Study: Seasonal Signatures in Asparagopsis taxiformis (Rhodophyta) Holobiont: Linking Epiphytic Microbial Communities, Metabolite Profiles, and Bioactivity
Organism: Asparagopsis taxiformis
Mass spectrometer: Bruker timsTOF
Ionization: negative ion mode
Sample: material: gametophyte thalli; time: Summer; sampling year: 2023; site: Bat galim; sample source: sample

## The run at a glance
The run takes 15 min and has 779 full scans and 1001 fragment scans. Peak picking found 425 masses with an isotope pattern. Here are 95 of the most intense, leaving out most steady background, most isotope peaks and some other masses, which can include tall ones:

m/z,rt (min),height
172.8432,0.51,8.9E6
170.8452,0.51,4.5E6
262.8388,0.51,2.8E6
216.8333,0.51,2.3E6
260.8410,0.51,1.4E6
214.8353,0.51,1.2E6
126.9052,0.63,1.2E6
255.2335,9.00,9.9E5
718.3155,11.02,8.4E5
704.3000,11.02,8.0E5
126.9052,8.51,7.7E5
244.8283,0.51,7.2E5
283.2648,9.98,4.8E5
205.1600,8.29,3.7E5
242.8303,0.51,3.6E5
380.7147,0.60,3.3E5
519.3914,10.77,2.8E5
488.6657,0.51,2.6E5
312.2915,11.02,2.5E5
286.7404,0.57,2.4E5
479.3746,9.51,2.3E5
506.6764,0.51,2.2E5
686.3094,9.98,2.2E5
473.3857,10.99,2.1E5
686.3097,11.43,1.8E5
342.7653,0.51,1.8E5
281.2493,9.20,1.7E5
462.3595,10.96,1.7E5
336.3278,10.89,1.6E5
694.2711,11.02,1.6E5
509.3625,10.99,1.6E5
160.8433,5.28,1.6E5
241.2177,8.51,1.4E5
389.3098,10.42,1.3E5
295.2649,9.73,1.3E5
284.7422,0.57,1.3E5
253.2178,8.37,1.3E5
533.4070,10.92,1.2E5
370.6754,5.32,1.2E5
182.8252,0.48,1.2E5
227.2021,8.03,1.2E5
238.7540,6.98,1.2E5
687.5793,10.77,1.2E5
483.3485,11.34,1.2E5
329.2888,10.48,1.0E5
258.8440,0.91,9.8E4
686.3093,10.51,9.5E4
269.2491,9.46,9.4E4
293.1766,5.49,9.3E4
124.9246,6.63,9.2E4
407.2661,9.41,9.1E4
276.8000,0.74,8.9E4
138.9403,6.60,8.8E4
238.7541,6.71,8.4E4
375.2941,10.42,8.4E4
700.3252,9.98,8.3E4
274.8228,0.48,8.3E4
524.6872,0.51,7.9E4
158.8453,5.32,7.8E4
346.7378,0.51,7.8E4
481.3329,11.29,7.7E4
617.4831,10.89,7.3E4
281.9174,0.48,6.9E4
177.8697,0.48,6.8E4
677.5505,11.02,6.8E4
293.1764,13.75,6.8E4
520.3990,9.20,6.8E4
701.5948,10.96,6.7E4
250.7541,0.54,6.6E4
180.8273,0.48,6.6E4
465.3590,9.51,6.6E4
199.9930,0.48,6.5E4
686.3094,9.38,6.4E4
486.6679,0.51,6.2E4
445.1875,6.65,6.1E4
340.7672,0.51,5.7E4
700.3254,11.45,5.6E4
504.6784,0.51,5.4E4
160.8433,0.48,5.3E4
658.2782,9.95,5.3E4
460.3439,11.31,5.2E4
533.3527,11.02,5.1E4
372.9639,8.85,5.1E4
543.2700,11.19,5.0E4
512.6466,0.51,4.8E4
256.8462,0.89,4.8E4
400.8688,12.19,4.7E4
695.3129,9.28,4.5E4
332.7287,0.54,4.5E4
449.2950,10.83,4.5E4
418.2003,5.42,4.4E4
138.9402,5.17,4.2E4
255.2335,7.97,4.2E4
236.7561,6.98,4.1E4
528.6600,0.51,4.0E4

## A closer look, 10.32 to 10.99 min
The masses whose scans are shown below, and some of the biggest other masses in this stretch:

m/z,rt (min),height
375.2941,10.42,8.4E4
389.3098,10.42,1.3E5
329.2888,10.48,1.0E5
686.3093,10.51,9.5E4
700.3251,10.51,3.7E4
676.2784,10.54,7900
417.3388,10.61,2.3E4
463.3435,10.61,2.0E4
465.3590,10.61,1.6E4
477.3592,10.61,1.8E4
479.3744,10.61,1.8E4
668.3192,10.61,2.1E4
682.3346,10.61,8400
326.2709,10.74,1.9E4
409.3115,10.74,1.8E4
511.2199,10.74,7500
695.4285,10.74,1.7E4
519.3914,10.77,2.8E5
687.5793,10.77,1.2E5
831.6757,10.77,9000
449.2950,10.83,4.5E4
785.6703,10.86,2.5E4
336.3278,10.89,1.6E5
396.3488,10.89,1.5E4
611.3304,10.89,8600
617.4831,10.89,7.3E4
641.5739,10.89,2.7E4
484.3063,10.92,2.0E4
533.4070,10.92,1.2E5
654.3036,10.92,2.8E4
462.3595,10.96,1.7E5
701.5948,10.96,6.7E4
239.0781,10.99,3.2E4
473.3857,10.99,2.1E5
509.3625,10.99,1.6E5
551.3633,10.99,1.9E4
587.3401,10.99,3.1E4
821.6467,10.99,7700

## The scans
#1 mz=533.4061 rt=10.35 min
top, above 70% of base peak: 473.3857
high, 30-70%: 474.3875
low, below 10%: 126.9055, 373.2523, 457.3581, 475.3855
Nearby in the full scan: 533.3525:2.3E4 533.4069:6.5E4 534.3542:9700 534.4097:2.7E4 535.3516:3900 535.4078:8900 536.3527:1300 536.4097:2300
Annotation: Ion formula probably C29H57O8-. Another ion of the same compound would help confirm this. Estimated probability 0.63.
Peak formulas, by exact mass: 473.3857 C27H53O6- (loss of C2H4O2)

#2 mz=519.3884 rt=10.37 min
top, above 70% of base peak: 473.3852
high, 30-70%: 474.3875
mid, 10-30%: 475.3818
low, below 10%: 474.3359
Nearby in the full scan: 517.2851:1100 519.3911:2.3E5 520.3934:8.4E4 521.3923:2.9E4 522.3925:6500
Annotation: The ion is C28H55O8-. A better scan would help confirm this. Estimated probability 0.92.
Peak formulas, by exact mass: 473.3852 C27H53O6- (loss of CH2O2)

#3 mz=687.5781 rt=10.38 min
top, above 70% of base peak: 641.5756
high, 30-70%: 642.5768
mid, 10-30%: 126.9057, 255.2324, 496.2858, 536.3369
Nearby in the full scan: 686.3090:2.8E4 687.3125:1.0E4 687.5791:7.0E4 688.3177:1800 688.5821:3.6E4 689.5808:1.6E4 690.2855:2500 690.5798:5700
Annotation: Likely inorganic or metal-containing ion. Estimated probability 0.80.

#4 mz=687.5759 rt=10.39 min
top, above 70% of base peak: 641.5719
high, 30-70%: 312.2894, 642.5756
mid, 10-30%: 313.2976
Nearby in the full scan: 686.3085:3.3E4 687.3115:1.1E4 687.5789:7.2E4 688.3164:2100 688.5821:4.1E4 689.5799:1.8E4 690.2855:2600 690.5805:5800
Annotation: Likely inorganic or metal-containing ion. Estimated probability 0.80.

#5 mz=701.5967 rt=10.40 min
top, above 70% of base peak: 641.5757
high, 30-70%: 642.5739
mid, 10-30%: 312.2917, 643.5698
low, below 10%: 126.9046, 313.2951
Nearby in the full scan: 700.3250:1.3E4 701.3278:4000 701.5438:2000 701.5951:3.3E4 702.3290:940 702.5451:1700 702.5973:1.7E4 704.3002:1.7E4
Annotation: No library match. Ranked ion formulas (unconfirmed): C40H82N2O5P- 0.22. Losses from the precursor: C2H4O2 to 641.5757.

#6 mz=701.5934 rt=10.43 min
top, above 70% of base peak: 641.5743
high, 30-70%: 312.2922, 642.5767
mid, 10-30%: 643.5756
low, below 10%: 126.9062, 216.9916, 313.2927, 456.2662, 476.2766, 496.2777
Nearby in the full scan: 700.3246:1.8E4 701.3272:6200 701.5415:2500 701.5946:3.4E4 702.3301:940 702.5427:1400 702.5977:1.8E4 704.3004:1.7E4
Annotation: Ion formula probably C41H81O8-. Another ion of the same compound would help confirm this. Estimated probability 0.60.
Peak formulas, by exact mass: 641.5743 C39H77O6- (loss of C2H4O2)

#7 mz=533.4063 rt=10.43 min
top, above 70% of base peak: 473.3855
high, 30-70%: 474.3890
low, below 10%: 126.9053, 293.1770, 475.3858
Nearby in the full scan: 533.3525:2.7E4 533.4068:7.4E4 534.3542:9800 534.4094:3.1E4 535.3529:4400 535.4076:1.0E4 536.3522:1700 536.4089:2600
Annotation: Ion formula probably C29H57O8-. Another ion of the same compound would help confirm this. Estimated probability 0.70.
Peak formulas, by exact mass: 473.3855 C27H53O6- (loss of C2H4O2)

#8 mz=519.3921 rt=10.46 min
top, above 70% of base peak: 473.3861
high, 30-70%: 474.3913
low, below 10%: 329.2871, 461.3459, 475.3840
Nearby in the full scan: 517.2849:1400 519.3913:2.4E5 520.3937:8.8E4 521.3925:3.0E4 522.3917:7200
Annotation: Ion formula probably C28H55O8-. Estimated probability 0.72.
Peak formulas, by exact mass: 473.3861 C27H53O6- (loss of CH2O2)

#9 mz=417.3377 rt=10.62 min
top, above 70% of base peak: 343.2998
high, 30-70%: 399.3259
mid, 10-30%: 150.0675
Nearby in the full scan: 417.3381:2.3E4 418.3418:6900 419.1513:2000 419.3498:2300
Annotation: Ion formula probably C27H45O3-. Estimated probability 0.89.
Peak formulas, by exact mass: 343.2998 C24H39O- (loss of C3H6O2) | 399.3259 C27H43O2- (loss of H2O)

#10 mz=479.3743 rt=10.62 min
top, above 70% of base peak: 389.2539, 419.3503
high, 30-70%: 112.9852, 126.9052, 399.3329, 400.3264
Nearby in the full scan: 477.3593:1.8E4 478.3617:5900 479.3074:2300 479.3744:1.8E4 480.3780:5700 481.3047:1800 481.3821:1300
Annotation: Ion formula probably C29H51O5-. A better scan would help confirm this. Much of the strong signal is not assigned to this ion.

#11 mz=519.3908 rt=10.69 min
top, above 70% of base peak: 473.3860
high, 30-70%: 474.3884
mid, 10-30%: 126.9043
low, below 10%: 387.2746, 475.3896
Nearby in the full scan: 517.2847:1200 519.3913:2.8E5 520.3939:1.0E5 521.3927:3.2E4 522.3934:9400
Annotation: Ion formula probably C28H55O8-. A better scan would help confirm this. Estimated probability 0.84.
Peak formulas, by exact mass: 387.2746 C21H39O6- | 473.3860 C27H53O6- (loss of CH2O2)

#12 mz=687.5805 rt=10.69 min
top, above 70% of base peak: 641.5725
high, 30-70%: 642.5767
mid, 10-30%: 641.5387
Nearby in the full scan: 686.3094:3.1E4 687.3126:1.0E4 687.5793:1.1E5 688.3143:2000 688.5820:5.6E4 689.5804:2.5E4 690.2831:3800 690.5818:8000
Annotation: Likely inorganic or metal-containing ion. Estimated probability 0.80.

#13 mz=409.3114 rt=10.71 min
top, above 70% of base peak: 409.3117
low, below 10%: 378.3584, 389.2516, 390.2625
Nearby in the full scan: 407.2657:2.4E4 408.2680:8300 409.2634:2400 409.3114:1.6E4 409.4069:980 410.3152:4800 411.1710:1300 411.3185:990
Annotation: Ion formula probably C28H41O2-.

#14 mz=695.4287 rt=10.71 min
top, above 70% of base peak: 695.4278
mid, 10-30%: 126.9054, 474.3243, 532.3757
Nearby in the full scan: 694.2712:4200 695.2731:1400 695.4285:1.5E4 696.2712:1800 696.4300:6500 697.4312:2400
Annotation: Ion formula probably C40H59N2O8-. A better scan would help confirm this.

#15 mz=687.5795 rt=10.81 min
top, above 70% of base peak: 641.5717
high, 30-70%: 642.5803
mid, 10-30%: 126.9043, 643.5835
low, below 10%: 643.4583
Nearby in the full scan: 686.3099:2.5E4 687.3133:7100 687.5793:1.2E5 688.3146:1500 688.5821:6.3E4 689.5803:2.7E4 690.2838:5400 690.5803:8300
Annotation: Likely inorganic or metal-containing ion. Estimated probability 0.80.

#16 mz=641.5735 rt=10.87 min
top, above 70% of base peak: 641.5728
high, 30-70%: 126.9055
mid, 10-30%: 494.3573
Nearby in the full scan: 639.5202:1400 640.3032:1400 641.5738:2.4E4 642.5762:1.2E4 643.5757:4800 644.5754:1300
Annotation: This mass peaks at the same time as that of scan 6, and the two masses fit one molecule, C39H78O6, as [M+CH3COO]- there and [M-H]- here. So this ion is probably C39H77O6-.

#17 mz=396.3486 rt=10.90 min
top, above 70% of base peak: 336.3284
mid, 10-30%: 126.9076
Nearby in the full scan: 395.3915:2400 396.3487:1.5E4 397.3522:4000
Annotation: The ion is C24H46NO3-. Estimated probability 1.00.
Peak formulas, by exact mass: 336.3284 C22H42NO- (loss of C2H4O2)

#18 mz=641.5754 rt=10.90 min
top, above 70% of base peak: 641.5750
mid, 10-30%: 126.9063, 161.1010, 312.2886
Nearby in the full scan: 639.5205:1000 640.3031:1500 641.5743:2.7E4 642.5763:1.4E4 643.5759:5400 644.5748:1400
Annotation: This mass peaks at the same time as that of scan 6, and together they fit one molecule, C39H78O6, as [M+CH3COO]- there and [M-H]- here. That would make the ion C39H77O6-.

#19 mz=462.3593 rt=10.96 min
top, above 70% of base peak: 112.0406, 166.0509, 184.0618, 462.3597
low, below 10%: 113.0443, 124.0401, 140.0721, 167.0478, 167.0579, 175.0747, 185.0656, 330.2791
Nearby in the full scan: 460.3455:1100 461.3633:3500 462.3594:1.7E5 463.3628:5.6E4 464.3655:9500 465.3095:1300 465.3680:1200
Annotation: Ion formula probably C28H48NO4-. Estimated probability 0.57.
Peak formulas, by exact mass: 112.0406 C5H6NO2- | 124.0401 C6H6NO2- | 140.0721 C7H10NO2- | 166.0509 C8H8NO3- | 184.0618 C8H10NO4- | 462.3597 C28H48NO4- precursor

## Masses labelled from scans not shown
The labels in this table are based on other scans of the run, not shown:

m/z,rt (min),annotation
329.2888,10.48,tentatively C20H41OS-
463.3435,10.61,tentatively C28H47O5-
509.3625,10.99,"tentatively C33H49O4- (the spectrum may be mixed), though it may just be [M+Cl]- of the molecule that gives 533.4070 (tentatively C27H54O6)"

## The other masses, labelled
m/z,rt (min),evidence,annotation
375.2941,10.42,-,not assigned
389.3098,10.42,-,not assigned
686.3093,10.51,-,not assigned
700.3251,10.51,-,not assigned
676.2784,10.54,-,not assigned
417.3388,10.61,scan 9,tentatively C27H45O3-
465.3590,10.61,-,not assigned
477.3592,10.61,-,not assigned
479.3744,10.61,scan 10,tentatively C29H51O5- (the spectrum may be mixed)
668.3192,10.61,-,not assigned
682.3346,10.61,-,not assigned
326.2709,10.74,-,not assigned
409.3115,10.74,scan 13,tentatively C28H41O2-
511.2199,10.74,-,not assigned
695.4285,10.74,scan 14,tentatively C40H59N2O8-
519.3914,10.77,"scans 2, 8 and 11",probably C28H55O8-
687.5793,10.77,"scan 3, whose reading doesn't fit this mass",not assigned
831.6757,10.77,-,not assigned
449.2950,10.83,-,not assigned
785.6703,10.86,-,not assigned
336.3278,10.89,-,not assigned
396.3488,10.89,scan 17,C24H46NO3-
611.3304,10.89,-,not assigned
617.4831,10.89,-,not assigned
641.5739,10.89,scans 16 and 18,tentatively C39H77O6-
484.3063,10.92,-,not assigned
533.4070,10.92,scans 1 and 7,"tentatively C29H57O8-, which with 473.3857 fits [M+CH3COO]- of C27H54O6"
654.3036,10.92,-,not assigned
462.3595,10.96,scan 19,tentatively C28H48NO4-
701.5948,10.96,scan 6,tentatively C41H81O8-
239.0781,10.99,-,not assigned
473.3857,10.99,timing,probably [M-H]- of the molecule that gives 533.4070 (tentatively C27H54O6)
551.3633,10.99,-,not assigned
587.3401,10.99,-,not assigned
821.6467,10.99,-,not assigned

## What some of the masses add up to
- At 10.92 min, 2 masses probably come from one molecule, C27H54O6: 533.4070 [M+CH3COO]- and 473.3857 [M-H]-.